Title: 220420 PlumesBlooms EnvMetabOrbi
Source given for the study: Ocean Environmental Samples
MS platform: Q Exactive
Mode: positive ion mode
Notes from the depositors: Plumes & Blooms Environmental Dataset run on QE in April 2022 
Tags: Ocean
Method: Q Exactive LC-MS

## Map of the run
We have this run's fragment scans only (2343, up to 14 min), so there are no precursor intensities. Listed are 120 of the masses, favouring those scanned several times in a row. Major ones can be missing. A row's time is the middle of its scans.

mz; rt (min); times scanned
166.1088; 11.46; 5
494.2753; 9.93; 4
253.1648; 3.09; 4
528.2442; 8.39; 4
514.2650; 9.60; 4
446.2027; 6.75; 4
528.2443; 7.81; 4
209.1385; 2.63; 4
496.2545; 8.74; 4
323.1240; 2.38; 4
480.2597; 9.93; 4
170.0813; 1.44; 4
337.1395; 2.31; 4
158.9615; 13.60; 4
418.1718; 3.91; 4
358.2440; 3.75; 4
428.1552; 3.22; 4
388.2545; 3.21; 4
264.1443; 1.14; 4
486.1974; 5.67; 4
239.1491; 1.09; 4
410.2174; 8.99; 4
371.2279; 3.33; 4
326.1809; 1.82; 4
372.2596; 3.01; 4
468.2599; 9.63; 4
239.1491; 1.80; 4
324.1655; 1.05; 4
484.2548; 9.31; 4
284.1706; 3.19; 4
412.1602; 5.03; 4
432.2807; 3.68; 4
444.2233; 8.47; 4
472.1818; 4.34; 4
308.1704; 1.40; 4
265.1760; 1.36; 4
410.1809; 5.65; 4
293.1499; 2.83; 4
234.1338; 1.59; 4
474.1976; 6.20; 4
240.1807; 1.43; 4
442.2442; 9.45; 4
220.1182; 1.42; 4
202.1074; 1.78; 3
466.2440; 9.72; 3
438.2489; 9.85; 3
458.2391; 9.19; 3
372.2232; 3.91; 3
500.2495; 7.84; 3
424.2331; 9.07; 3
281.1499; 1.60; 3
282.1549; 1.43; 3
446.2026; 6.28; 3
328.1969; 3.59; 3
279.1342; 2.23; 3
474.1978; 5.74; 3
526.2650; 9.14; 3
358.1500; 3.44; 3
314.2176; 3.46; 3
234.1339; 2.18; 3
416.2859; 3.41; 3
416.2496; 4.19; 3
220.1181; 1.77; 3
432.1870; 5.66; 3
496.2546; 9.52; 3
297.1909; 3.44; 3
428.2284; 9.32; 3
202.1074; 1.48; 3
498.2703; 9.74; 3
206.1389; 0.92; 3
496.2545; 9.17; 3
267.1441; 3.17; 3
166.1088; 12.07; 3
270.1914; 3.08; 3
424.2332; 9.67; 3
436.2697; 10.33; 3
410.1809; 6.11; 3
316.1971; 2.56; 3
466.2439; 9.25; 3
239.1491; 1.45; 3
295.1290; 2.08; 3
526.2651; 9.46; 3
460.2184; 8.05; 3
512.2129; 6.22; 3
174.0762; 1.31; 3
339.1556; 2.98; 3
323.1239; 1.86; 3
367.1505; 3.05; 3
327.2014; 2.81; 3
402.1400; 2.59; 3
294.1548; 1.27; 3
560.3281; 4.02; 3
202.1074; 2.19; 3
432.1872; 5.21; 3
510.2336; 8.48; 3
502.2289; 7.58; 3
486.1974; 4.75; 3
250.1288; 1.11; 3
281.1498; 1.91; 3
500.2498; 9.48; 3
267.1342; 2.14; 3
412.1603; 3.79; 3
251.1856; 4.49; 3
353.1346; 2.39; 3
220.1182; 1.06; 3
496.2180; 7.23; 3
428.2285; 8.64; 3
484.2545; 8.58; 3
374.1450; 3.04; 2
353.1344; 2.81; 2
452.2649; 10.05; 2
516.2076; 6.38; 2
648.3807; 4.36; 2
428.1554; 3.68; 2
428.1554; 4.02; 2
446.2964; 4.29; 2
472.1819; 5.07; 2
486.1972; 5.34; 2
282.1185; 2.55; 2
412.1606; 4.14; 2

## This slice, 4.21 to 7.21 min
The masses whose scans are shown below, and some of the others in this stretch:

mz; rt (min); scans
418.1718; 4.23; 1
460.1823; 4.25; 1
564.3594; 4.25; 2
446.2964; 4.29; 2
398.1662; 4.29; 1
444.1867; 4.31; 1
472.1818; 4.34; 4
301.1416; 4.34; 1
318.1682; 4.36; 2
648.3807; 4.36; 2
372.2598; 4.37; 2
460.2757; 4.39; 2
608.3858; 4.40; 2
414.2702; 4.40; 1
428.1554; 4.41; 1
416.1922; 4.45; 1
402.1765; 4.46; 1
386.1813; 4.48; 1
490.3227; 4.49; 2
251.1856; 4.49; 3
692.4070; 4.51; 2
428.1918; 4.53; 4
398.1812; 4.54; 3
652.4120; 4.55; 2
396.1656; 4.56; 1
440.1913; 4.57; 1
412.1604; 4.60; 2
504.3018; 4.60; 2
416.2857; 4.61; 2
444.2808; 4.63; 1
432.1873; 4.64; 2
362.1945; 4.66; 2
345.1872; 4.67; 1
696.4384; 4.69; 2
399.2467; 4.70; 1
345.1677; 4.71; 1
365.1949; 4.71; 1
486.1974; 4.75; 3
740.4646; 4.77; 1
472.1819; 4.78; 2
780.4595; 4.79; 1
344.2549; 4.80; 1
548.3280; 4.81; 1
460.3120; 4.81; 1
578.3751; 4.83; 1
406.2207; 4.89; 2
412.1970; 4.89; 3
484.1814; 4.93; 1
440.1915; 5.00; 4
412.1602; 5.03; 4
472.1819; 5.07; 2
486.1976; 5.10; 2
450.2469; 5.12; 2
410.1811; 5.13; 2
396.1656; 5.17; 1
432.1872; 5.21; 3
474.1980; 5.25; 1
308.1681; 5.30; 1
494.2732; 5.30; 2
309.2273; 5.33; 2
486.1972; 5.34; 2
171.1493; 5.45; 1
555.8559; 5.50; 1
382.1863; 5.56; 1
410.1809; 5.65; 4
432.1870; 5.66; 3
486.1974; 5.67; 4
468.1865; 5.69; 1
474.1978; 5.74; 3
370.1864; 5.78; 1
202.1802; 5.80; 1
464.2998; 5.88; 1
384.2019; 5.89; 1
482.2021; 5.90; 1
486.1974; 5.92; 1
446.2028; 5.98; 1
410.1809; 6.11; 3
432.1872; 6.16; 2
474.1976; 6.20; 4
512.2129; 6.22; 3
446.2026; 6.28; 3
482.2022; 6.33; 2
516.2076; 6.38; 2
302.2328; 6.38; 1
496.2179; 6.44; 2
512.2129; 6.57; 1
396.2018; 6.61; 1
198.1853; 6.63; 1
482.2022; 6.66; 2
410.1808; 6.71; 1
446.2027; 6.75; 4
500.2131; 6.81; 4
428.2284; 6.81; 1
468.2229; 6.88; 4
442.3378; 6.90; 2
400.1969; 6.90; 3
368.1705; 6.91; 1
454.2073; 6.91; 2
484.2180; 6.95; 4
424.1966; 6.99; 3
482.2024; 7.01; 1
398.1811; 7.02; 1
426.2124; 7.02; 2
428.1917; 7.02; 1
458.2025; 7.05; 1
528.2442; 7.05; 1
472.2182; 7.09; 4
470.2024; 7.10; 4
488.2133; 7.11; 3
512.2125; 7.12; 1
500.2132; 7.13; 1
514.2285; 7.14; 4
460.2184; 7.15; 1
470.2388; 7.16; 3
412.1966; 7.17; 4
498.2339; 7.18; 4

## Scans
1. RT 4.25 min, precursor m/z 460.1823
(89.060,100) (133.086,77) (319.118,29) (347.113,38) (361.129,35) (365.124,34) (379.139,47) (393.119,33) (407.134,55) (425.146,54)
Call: Ion C20H30NO11+, likely [M+NH4]+ of C20H26O11; structure open.
Fragment ions:
- m/z 425.146 C20H25O10+ (H2O + NH3 lost)
- m/z 407.134 C20H23O9+ (2 H2O + NH3 lost)
- m/z 393.119 C19H21O9+
- m/z 379.139 C19H23O8+
- m/z 365.124 C18H21O8+
- m/z 361.129 C19H21O7+
- m/z 347.113 C18H19O7+
- m/z 319.118 C17H19O6+
- m/z 133.086 C6H13O3+
- m/z 89.060 C4H9O2+

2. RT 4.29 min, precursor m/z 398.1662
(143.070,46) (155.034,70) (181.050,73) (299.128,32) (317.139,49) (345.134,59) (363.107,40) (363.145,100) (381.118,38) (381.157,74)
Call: Best ion formula, uncertain: C15H28NO11+. Much of the strong signal is not assigned to this ion.

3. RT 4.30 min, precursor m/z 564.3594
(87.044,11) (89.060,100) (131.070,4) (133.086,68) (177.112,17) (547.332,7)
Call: [M+NH4]+ of dodecaethylene glycol (C24H50O13); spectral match. OCCOCCOCCOCCOCCOCCOCCOCCOCCOCCOCCOCCO. (Organooxygen compounds).
Fragment ions:
- m/z 547.332 C24H51O13+ (NH3 lost)
- m/z 177.112 C8H17O4+ from *CCOCCOCCOCCO
- m/z 133.086 C6H13O3+ from *CCOCCOCCO
- m/z 131.070 C6H11O3+
- m/z 89.060 C4H9O2+ from *CCOCCO
- m/z 87.044 C4H7O2+

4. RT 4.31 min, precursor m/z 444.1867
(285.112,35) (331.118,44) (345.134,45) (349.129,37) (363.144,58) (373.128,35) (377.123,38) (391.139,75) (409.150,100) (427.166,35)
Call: Ion C20H30NO10+, likely [M+NH4]+ of C20H26O10; structure open.
Fragment ions:
- m/z 409.150 C20H25O9+ (H2O + NH3 lost)
- m/z 391.139 C20H23O8+ (2 H2O + NH3 lost)
- m/z 377.123 C19H21O8+
- m/z 373.128 C20H21O7+
- m/z 363.144 C19H23O7+
- m/z 349.129 C18H21O7+
- m/z 345.134 C19H21O6+
- m/z 331.118 C18H19O6+
- m/z 285.112 C17H17O4+

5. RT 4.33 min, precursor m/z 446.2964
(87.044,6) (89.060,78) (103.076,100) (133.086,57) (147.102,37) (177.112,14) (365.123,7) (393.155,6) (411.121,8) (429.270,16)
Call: Ion C19H44NO10+, likely [M+NH4]+ of C19H40O10; structure open. Class: Organooxygen compounds.
Structure candidates for C19H40O10 [M+NH4]+, most likely first:
- nonaethylene glycol monomethyl ether, COCCOCCOCCOCCOCCOCCOCCOCCOCCO: 0.25
- not listed: 0.75
Fragment ions:
- m/z 429.270 C19H41O10+ (NH3 lost)
- m/z 177.112 C8H17O4+
- m/z 147.102 C7H15O3+
- m/z 133.086 C6H13O3+
- m/z 103.076 C5H11O2+
- m/z 89.060 C4H9O2+
- m/z 87.044 C4H7O2+

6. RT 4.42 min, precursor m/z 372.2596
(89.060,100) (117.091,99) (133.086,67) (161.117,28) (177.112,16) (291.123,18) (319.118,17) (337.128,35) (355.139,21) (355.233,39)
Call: Ion C16H38NO8+, likely [M+NH4]+ of C16H34O8; structure open. Class: Organooxygen compounds.
Structure candidates for C16H34O8 [M+NH4]+, most likely first:
- CCOCCOCCOCCOCCOCCOCCOCCO: 0.44
- not listed: 0.56
Fragment ions:
- m/z 355.233 C16H35O8+ (NH3 lost)
- m/z 177.112 C8H17O4+
- m/z 161.117 C8H17O3+
- m/z 133.086 C6H13O3+
- m/z 117.091 C6H13O2+
- m/z 89.060 C4H9O2+

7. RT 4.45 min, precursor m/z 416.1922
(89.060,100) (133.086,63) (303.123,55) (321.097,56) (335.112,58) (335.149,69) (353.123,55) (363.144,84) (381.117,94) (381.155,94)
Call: Ion C19H30NO9+, likely [M+NH4]+ of C19H26O9; structure open.
Fragment ions:
- m/z 381.155 C19H25O8+ (H2O + NH3 lost)
- m/z 363.144 C19H23O7+ (2 H2O + NH3 lost)
- m/z 353.123 C17H21O8+
- m/z 335.149 C18H23O6+
- m/z 335.112 C17H19O7+
- m/z 321.097 C16H17O7+
- m/z 303.123 C17H19O5+
- m/z 133.086 C6H13O3+
- m/z 89.060 C4H9O2+

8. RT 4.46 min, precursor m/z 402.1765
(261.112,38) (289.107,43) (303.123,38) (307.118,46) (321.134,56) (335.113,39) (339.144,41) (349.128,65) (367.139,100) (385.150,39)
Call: Ion C18H28NO9+, likely [M+NH4]+ of C18H24O9; structure open.
Fragment ions:
- m/z 385.150 C18H25O9+ (NH3 lost)
- m/z 367.139 C18H23O8+ (H2O + NH3 lost)
- m/z 349.128 C18H21O7+ (2 H2O + NH3 lost)
- m/z 339.144 C17H23O7+ (CH5NO2 lost)
- m/z 335.113 C17H19O7+
- m/z 321.134 C17H21O6+
- m/z 307.118 C16H19O6+
- m/z 303.123 C17H19O5+
- m/z 289.107 C16H17O5+
- m/z 261.112 C15H17O4+

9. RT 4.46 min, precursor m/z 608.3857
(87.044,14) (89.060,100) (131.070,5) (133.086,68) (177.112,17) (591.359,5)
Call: C26H54O14, [M+NH4]+: HO-PEG13-OH or an isomer (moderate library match). OCCOCCOCCOCCOCCOCCOCCOCCOCCOCCOCCOCCOCCO.
Fragment ions:
- m/z 177.112 C8H17O4+
- m/z 133.086 C6H13O3+
- m/z 89.060 C4H9O2+
- m/z 87.044 C4H7O2+

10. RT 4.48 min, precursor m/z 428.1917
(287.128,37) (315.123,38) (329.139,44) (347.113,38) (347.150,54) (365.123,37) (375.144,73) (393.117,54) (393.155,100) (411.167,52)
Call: Ion C20H30NO9+, likely [M+NH4]+ of C20H26O9; structure open.
Fragment ions:
- m/z 411.167 C20H27O9+ (NH3 lost)
- m/z 393.155 C20H25O8+ (H2O + NH3 lost)
- m/z 375.144 C20H23O7+ (2 H2O + NH3 lost)
- m/z 365.123 C18H21O8+
- m/z 347.150 C19H23O6+
- m/z 347.113 C18H19O7+
- m/z 329.139 C19H21O5+
- m/z 315.123 C18H19O5+
- m/z 287.128 C17H19O4+

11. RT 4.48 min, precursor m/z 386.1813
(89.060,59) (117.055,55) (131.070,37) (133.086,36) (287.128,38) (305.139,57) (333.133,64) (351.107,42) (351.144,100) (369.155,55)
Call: Ion C18H28NO8+, likely [M+NH4]+ of C18H24O8; structure open.
Fragment ions:
- m/z 369.155 C18H25O8+ (NH3 lost)
- m/z 351.144 C18H23O7+ (H2O + NH3 lost)
- m/z 333.133 C18H21O6+ (2 H2O + NH3 lost)
- m/z 305.139 C17H21O5+
- m/z 287.128 C17H19O4+
- m/z 133.086 C6H13O3+
- m/z 131.070 C6H11O3+
- m/z 117.055 C5H9O3+
- m/z 89.060 C4H9O2+

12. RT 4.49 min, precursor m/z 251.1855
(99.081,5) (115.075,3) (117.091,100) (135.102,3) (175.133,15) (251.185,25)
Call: Ion C12H27O5+, likely [M+H]+ of C12H26O5; structure open. Class: Organooxygen compounds.
Structure candidates for C12H26O5 [M+H]+, most likely first:
- CC(O)COCC(C)OC(C)COCC(C)O: 0.29
- Tetrapropylene glycol, CC(O)COC(C)COC(C)COC(C)CO: 0.18
- CC(O)COC(C)COCC(C)OCC(C)O: 0.17
- 1-[2-[2-(2-hydroxypropoxy)propoxy]propoxy]propan-2-ol, CC(O)COCC(C)OCC(C)OCC(C)O: 0.09
- 3-[3-[3-(3-hydroxypropoxy)propoxy]propoxy]propan-1-ol, OCCCOCCCOCCCOCCCO: 0.09
- not listed: 0.18
Fragment ions:
- m/z 251.185 C12H27O5+ (precursor)
- m/z 175.133 C9H19O3+ (C3H8O2 lost)
- m/z 117.091 C6H13O2+
- m/z 99.081 C6H11O+

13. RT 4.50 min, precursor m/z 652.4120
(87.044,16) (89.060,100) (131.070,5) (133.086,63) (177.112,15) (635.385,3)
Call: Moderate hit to HO-PEG14-OH, OCCOCCOCCOCCOCCOCCOCCOCCOCCOCCOCCOCCOCCOCCO; C28H58O15 as [M+NH4]+. The formula is firmer than the structure.
Fragment ions:
- m/z 635.385 C28H59O15+ (NH3 lost)
- m/z 177.112 C8H17O4+
- m/z 133.086 C6H13O3+
- m/z 131.070 C6H11O3+
- m/z 89.060 C4H9O2+
- m/z 87.044 C4H7O2+

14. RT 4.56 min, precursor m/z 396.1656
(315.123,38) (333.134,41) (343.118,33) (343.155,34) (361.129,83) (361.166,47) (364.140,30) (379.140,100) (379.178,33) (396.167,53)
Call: The ion is C19H26NO8+.
Fragment ions:
- m/z 396.167 C19H26NO8+ (precursor)
- m/z 379.140 C19H23O8+ (NH3 lost)
- m/z 364.140 C18H22NO7+ (CH4O lost)
- m/z 361.129 C19H21O7+ (H2O + NH3 lost)
- m/z 343.118 C19H19O6+ (2 H2O + NH3 lost)
- m/z 333.134 C18H21O6+ (CH5NO2 lost)
- m/z 315.123 C18H19O5+

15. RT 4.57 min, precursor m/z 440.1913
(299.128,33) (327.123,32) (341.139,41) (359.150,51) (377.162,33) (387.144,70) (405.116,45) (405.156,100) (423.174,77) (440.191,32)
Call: Ion C21H30NO9+, likely [M+NH4]+ of C21H26O9; structure open.
Fragment ions:
- m/z 440.191 C21H30NO9+ (precursor)
- m/z 405.156 C21H25O8+ (H2O + NH3 lost)
- m/z 387.144 C21H23O7+ (2 H2O + NH3 lost)
- m/z 359.150 C20H23O6+
- m/z 341.139 C20H21O5+
- m/z 327.123 C19H19O5+
- m/z 299.128 C18H19O4+

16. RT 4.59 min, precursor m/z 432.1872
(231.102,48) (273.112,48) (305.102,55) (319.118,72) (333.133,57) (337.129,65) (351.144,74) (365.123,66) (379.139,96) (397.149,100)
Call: Ion C19H30NO10+, likely [M+NH4]+ of C19H26O10; structure open.
Fragment ions:
- m/z 397.149 C19H25O9+ (H2O + NH3 lost)
- m/z 379.139 C19H23O8+ (2 H2O + NH3 lost)
- m/z 365.123 C18H21O8+
- m/z 351.144 C18H23O7+
- m/z 337.129 C17H21O7+
- m/z 333.133 C18H21O6+
- m/z 319.118 C17H19O6+
- m/z 305.102 C16H17O6+
- m/z 273.112 C16H17O4+
- m/z 231.102 C14H15O3+

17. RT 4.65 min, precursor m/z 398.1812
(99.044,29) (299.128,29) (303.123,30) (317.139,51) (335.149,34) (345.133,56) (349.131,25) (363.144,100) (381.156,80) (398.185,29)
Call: Ion C19H28NO8+, likely [M+NH4]+ of C19H24O8; structure open.
Fragment ions:
- m/z 398.185 C19H28NO8+ (precursor)
- m/z 381.156 C19H25O8+ (NH3 lost)
- m/z 363.144 C19H23O7+ (H2O + NH3 lost)
- m/z 345.133 C19H21O6+ (2 H2O + NH3 lost)
- m/z 335.149 C18H23O6+ (CH5NO2 lost)
- m/z 317.139 C18H21O5+
- m/z 303.123 C17H19O5+
- m/z 299.128 C18H19O4+
- m/z 99.044 C5H7O2+

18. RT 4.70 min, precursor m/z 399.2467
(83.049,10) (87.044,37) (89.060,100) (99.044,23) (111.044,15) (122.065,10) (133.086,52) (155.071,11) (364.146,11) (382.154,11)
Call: By mass alone: 155.071 C8H11O3+, 133.086 C6H13O3+, 111.044 C6H7O2+, 99.044 C5H7O2+, 89.060 C4H9O2+, 87.044 C4H7O2+, 83.049 C5H7O+. No confident formula. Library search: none.

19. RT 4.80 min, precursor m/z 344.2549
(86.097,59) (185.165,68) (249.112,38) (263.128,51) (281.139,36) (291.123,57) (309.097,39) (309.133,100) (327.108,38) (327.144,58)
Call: By mass alone: 86.097 C5H12N+. No confident formula. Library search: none.

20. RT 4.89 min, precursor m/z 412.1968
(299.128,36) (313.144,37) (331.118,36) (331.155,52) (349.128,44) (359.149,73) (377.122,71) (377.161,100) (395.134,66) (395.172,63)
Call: Ion C20H30NO8+, likely [M+NH4]+ of C20H26O8; structure open.
Fragment ions:
- m/z 395.172 C20H27O8+ (NH3 lost)
- m/z 377.161 C20H25O7+ (H2O + NH3 lost)
- m/z 359.149 C20H23O6+ (2 H2O + NH3 lost)
- m/z 349.128 C18H21O7+
- m/z 331.155 C19H23O5+
- m/z 331.118 C18H19O6+
- m/z 313.144 C19H21O4+
- m/z 299.128 C18H19O4+

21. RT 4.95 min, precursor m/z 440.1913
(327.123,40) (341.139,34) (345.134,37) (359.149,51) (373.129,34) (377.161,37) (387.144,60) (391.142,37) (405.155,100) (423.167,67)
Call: Ion C21H30NO9+, likely [M+NH4]+ of C21H26O9; structure open.
Fragment ions:
- m/z 405.155 C21H25O8+ (H2O + NH3 lost)
- m/z 387.144 C21H23O7+ (2 H2O + NH3 lost)
- m/z 377.161 C20H25O7+ (CH5NO2 lost)
- m/z 373.129 C20H21O7+
- m/z 359.149 C20H23O6+
- m/z 345.134 C19H21O6+
- m/z 341.139 C20H21O5+
- m/z 327.123 C19H19O5+

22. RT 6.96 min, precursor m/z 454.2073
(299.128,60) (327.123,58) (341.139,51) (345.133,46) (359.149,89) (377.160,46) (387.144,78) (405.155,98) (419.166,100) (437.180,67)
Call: Ion C22H32NO9+, likely [M+NH4]+ of C22H28O9; structure open.
Fragment ions:
- m/z 437.180 C22H29O9+ (NH3 lost)
- m/z 405.155 C21H25O8+
- m/z 387.144 C21H23O7+
- m/z 377.160 C20H25O7+ (C2H7NO2 lost)
- m/z 359.149 C20H23O6+
- m/z 345.133 C19H21O6+
- m/z 341.139 C20H21O5+
- m/z 327.123 C19H19O5+

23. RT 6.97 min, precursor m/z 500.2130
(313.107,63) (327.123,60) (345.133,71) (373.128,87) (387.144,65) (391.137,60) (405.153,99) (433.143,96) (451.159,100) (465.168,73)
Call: The ion is C23H34NO11+.

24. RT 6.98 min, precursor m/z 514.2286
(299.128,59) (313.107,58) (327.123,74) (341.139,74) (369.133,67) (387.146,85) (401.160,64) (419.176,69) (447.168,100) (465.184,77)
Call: Best ion formula, uncertain: C24H36NO11+. This spectrum alone may not be enough to confirm it.

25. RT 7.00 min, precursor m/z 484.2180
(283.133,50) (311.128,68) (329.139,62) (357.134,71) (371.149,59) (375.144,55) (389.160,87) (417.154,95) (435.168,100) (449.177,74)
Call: Ion C23H34NO10+, likely [M+NH4]+ of C23H30O10; structure open.

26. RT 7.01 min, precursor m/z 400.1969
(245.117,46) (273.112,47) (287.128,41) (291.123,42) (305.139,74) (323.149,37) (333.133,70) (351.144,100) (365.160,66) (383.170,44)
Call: Ion C19H30NO8+, likely [M+NH4]+ of C19H26O8; structure open.
Fragment ions:
- m/z 383.170 C19H27O8+ (NH3 lost)
- m/z 365.160 C19H25O7+ (H2O + NH3 lost)
- m/z 351.144 C18H23O7+
- m/z 333.133 C18H21O6+
- m/z 323.149 C17H23O6+ (C2H7NO2 lost)
- m/z 305.139 C17H21O5+
- m/z 291.123 C16H19O5+
- m/z 287.128 C17H19O4+
- m/z 273.112 C16H17O4+

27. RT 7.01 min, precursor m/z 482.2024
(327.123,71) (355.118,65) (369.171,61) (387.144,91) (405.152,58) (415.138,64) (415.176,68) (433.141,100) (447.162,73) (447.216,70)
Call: Ion C23H32NO10+, likely [M+NH4]+ of C23H28O10; structure open.

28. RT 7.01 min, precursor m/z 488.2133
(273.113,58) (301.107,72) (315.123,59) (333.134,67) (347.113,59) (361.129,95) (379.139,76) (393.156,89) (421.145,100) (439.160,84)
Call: Ion C22H34NO11+, likely [M+NH4]+ of C22H30O11; structure open.
Fragment ions:
- m/z 439.160 C21H27O10+
- m/z 393.156 C20H25O8+
- m/z 379.139 C19H23O8+
- m/z 361.129 C19H21O7+

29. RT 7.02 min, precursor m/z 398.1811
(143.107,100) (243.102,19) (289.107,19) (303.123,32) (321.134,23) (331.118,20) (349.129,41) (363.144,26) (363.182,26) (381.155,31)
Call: Ion C19H28NO8+, likely [M+NH4]+ of C19H24O8; structure open.
Fragment ions:
- m/z 381.155 C19H25O8+ (NH3 lost)
- m/z 363.144 C19H23O7+ (H2O + NH3 lost)
- m/z 349.129 C18H21O7+
- m/z 331.118 C18H19O6+
- m/z 321.134 C17H21O6+ (C2H7NO2 lost)
- m/z 303.123 C17H19O5+
- m/z 289.107 C16H17O5+
- m/z 143.107 C8H15O2+

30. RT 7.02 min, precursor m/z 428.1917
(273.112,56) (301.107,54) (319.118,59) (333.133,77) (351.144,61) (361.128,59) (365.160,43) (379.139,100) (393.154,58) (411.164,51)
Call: Ion C20H30NO9+, likely [M+NH4]+ of C20H26O9; structure open.
Fragment ions:
- m/z 411.164 C20H27O9+ (NH3 lost)
- m/z 393.154 C20H25O8+ (H2O + NH3 lost)
- m/z 379.139 C19H23O8+
- m/z 365.160 C19H25O7+ (CH5NO2 lost)
- m/z 361.128 C19H21O7+
- m/z 351.144 C18H23O7+ (C2H7NO2 lost)
- m/z 333.133 C18H21O6+
- m/z 319.118 C17H19O6+
- m/z 301.107 C17H17O5+

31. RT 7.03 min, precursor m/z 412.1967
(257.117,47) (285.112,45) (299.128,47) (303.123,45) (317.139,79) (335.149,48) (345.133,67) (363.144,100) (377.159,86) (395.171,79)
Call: Ion C20H30NO8+, likely [M+NH4]+ of C20H26O8; structure open.
Fragment ions:
- m/z 395.171 C20H27O8+ (NH3 lost)
- m/z 377.159 C20H25O7+ (H2O + NH3 lost)
- m/z 363.144 C19H23O7+
- m/z 345.133 C19H21O6+
- m/z 335.149 C18H23O6+ (C2H7NO2 lost)
- m/z 317.139 C18H21O5+
- m/z 303.123 C17H19O5+
- m/z 299.128 C18H19O4+
- m/z 285.112 C17H17O4+

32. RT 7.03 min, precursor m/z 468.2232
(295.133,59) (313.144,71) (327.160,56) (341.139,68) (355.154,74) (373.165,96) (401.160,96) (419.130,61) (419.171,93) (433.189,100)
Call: The ion is C23H34NO9+.
Fragment ions:
- m/z 419.171 C22H27O8+
- m/z 401.160 C22H25O7+
- m/z 373.165 C21H25O6+
- m/z 355.154 C21H23O5+
- m/z 341.139 C20H21O5+
- m/z 327.160 C20H23O4+

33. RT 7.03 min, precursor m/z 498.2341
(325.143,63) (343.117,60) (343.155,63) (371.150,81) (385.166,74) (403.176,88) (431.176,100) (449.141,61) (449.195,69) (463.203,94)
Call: Ion C24H36NO10+, likely [M+NH4]+ of C24H32O10; structure open.

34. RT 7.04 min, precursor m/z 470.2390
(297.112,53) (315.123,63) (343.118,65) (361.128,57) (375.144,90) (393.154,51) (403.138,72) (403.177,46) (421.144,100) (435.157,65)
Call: Ion C23H36NO9+, likely [M+NH4]+ of C23H32O9; structure open. Much of the strong signal is not assigned to this ion.

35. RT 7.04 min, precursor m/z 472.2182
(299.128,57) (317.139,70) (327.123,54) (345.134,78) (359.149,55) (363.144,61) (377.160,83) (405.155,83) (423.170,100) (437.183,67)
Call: Ion C22H34NO10+, likely [M+NH4]+ of C22H30O10; structure open.
Fragment ions:
- m/z 405.155 C21H25O8+
- m/z 377.160 C20H25O7+
- m/z 363.144 C19H23O7+
- m/z 359.149 C20H23O6+
- m/z 345.134 C19H21O6+
- m/z 327.123 C19H19O5+

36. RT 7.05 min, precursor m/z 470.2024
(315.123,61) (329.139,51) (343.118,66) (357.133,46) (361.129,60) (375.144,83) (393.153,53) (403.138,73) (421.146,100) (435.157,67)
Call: Ion C22H32NO10+, likely [M+NH4]+ of C22H28O10; structure open.
Fragment ions:
- m/z 403.138 C21H23O8+
- m/z 375.144 C20H23O7+
- m/z 361.129 C19H21O7+
- m/z 357.133 C20H21O6+
- m/z 343.118 C19H19O6+
- m/z 329.139 C19H21O5+

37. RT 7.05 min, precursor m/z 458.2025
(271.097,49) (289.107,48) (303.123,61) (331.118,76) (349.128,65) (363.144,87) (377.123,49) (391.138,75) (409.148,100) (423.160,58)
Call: Ion C21H32NO10+, likely [M+NH4]+ of C21H28O10; structure open.
Fragment ions:
- m/z 391.138 C20H23O8+
- m/z 377.123 C19H21O8+
- m/z 363.144 C19H23O7+
- m/z 349.128 C18H21O7+
- m/z 331.118 C18H19O6+

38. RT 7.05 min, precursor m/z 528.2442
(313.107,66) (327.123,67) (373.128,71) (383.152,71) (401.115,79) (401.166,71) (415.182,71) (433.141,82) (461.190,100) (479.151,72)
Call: Best ion formula, uncertain: C25H38NO11+. A better scan would help confirm this. Much of the strong signal is not assigned to this ion.

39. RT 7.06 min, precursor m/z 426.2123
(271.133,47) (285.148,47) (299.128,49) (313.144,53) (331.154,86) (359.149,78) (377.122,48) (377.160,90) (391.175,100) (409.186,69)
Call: Ion C21H32NO8+, likely [M+NH4]+ of C21H28O8; structure open.
Fragment ions:
- m/z 409.186 C21H29O8+ (NH3 lost)
- m/z 391.175 C21H27O7+ (H2O + NH3 lost)
- m/z 377.160 C20H25O7+
- m/z 359.149 C20H23O6+
- m/z 331.154 C19H23O5+
- m/z 313.144 C19H21O4+
- m/z 299.128 C18H19O4+
- m/z 285.148 C18H21O3+

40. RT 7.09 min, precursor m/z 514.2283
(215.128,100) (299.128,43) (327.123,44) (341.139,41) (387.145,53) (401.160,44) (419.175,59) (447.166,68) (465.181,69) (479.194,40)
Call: Best ion formula, uncertain: C24H36NO11+. A better scan would help confirm this.

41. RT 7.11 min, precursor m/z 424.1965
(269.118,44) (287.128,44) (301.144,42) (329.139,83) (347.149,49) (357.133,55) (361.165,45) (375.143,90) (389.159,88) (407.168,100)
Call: Ion C21H30NO8+, likely [M+NH4]+ of C21H26O8; structure open.
Fragment ions:
- m/z 389.159 C21H25O7+ (H2O + NH3 lost)
- m/z 375.143 C20H23O7+
- m/z 361.165 C20H25O6+ (CH5NO2 lost)
- m/z 357.133 C20H21O6+
- m/z 347.149 C19H23O6+ (C2H7NO2 lost)
- m/z 329.139 C19H21O5+
- m/z 301.144 C18H21O4+
- m/z 287.128 C17H19O4+

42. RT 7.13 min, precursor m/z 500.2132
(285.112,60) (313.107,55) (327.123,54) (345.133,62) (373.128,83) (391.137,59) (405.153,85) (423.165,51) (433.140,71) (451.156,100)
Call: The ion is C23H34NO11+.

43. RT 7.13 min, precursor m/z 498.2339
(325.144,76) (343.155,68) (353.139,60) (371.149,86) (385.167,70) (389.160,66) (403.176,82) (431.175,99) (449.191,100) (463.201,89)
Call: Ion C24H36NO10+, likely [M+NH4]+ of C24H32O10; structure open.

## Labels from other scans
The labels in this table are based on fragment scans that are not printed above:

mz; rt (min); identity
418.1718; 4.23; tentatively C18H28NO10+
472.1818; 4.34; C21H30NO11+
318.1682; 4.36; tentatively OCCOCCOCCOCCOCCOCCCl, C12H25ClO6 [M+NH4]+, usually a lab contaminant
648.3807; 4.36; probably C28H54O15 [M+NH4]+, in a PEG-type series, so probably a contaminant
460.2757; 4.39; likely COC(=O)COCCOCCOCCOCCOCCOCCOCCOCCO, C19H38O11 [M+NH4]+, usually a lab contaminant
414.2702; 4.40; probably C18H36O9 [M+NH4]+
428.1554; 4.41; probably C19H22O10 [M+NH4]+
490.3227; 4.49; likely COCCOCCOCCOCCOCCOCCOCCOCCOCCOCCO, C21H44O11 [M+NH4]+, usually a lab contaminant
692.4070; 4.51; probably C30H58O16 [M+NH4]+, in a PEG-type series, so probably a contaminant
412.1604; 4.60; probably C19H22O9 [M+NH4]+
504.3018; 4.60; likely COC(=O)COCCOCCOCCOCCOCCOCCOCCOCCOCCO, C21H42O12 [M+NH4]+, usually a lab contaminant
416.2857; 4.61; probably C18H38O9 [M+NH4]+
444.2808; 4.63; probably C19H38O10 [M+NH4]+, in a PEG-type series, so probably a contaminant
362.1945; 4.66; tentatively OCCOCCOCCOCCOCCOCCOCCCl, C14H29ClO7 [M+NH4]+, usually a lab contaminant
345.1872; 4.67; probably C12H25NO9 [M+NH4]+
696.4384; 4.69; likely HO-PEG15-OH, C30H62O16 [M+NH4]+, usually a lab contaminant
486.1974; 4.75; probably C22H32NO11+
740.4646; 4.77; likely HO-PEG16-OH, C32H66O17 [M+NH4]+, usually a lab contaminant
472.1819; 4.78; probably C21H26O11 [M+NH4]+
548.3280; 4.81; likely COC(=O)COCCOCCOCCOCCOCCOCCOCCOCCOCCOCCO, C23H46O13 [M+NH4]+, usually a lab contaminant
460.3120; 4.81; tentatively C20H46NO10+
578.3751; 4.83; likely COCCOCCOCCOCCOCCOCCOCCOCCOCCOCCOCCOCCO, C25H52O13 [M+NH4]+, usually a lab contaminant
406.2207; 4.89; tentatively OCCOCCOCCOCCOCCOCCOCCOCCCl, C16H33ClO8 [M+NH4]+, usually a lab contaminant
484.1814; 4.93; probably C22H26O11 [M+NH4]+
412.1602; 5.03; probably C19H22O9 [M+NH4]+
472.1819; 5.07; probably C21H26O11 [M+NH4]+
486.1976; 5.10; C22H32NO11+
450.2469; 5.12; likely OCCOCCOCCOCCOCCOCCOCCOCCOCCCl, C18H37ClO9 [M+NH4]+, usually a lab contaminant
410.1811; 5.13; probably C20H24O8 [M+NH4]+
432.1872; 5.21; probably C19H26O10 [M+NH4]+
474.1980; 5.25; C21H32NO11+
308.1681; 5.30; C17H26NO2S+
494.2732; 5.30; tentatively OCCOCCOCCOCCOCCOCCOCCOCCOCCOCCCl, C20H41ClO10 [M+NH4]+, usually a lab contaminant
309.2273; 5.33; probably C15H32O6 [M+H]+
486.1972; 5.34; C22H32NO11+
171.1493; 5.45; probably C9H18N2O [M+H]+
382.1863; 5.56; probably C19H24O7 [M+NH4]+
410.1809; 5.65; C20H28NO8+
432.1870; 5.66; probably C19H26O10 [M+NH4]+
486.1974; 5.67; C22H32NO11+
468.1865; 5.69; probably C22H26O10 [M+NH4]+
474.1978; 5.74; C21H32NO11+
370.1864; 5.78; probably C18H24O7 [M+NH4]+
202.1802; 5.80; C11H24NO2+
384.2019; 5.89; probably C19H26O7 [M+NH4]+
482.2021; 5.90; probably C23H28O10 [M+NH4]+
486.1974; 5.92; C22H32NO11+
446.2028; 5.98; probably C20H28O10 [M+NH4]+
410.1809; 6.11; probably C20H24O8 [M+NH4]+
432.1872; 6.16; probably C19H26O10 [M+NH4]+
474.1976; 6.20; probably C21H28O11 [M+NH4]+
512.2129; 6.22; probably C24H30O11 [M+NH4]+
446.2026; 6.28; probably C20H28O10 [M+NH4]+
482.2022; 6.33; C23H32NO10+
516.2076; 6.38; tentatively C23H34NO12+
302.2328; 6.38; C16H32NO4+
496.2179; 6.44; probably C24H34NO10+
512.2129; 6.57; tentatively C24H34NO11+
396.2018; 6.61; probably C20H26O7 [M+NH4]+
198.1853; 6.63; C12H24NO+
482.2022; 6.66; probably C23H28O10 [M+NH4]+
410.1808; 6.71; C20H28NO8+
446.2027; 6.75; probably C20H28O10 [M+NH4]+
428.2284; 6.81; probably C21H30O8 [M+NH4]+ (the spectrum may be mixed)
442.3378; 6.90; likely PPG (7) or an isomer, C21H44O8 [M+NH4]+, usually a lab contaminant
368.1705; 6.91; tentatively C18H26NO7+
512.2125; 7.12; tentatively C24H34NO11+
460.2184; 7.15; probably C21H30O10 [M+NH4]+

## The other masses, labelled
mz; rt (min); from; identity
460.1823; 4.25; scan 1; probably C20H26O11 [M+NH4]+
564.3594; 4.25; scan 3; putatively dodecaethylene glycol, C24H50O13 [M+NH4]+, usually a lab contaminant
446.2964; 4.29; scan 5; probably C19H40O10 [M+NH4]+, in a PEG-type series, so probably a contaminant
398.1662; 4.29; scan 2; tentatively C15H28NO11+ (the spectrum may be mixed)
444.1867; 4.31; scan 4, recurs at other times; probably C20H26O10 [M+NH4]+ (perhaps background, or a peak's tail)
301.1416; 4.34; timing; probably [M+H]+ of the molecule that gives 318.1682 (tentatively OCCOCCOCCOCCOCCOCCCl), usually a lab contaminant
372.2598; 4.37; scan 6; probably C16H34O8 [M+NH4]+
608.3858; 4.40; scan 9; tentatively HO-PEG13-OH or an isomer, C26H54O14 [M+NH4]+, usually a lab contaminant
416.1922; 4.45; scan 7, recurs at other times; probably C19H26O9 [M+NH4]+ (perhaps background, or a peak's tail)
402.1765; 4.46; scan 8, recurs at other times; probably C18H24O9 [M+NH4]+ (perhaps background, or a peak's tail)
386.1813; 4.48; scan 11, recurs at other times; probably C18H24O8 [M+NH4]+ (perhaps background, or a peak's tail)
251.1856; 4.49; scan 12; probably C12H26O5 [M+H]+
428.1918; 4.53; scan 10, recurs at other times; probably C20H26O9 [M+NH4]+ (perhaps background, or a peak's tail)
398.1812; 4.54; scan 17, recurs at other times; probably C19H24O8 [M+NH4]+ (perhaps background, or a peak's tail)
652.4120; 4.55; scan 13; tentatively HO-PEG14-OH or an isomer, C28H58O15 [M+NH4]+, usually a lab contaminant
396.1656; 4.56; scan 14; C19H26NO8+
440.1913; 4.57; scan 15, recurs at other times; probably C21H26O9 [M+NH4]+ (perhaps background, or a peak's tail)
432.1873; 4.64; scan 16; probably C19H26O10 [M+NH4]+
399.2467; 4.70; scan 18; unlabelled
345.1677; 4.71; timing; probably [M+H]+ of the molecule that gives 362.1945 (tentatively OCCOCCOCCOCCOCCOCCOCCCl), usually a lab contaminant
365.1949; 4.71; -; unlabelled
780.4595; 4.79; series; probably a PEG-type polymer or detergent, in a series 44.026 Da apart in neutral mass
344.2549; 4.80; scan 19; unlabelled
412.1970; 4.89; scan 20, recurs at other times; probably C20H26O8 [M+NH4]+ (perhaps background, or a peak's tail)
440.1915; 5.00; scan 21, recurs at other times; probably C21H26O9 [M+NH4]+ (perhaps background, or a peak's tail)
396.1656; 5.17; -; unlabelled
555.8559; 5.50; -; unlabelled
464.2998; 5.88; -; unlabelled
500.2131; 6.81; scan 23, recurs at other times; probably C23H34NO11+ (perhaps background, or a peak's tail)
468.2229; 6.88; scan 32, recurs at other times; C23H34NO9+ (perhaps background, or a peak's tail)
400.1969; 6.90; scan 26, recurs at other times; probably C19H26O8 [M+NH4]+ (perhaps background, or a peak's tail)
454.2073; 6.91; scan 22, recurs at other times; probably C22H28O9 [M+NH4]+ (perhaps background, or a peak's tail)
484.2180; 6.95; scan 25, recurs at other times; probably C23H30O10 [M+NH4]+ (perhaps background, or a peak's tail)
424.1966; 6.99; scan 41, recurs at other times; probably C21H26O8 [M+NH4]+ (perhaps background, or a peak's tail)
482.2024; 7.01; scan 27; probably C23H28O10 [M+NH4]+
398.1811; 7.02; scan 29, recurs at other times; probably C19H24O8 [M+NH4]+ (perhaps background, or a peak's tail)
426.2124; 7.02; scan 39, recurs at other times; probably C21H28O8 [M+NH4]+ (perhaps background, or a peak's tail)
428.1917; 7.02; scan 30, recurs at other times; probably C20H26O9 [M+NH4]+ (perhaps background, or a peak's tail)
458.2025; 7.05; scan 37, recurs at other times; probably C21H28O10 [M+NH4]+ (perhaps background, or a peak's tail)
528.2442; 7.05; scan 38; tentatively C25H38NO11+ (the spectrum may be mixed)
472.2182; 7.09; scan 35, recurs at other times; probably C22H30O10 [M+NH4]+ (perhaps background, or a peak's tail)
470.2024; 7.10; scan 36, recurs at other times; probably C22H28O10 [M+NH4]+ (perhaps background, or a peak's tail)
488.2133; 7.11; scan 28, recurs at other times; probably C22H30O11 [M+NH4]+ (perhaps background, or a peak's tail)
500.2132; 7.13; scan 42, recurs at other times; probably C23H34NO11+ (perhaps background, or a peak's tail)
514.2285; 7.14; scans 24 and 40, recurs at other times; tentatively C24H36NO11+ (perhaps background, or a peak's tail)
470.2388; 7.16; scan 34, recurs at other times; probably C23H32O9 [M+NH4]+ (the spectrum may be mixed) (perhaps background, or a peak's tail)
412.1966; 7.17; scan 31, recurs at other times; probably C20H26O8 [M+NH4]+ (perhaps background, or a peak's tail)
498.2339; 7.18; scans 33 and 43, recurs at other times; probably C24H32O10 [M+NH4]+ (perhaps background, or a peak's tail)

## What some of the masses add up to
- At 4.36 min, 2 masses probably come from one molecule, tentatively OCCOCCOCCOCCOCCOCCCl (C12H25ClO6), usually a lab contaminant: 318.1682 [M+NH4]+ and 301.1416 [M+H]+.
- At 4.66 min, 2 masses probably come from one molecule, tentatively OCCOCCOCCOCCOCCOCCOCCCl (C14H29ClO7), usually a lab contaminant: 362.1945 [M+NH4]+ and 345.1677 [M+H]+.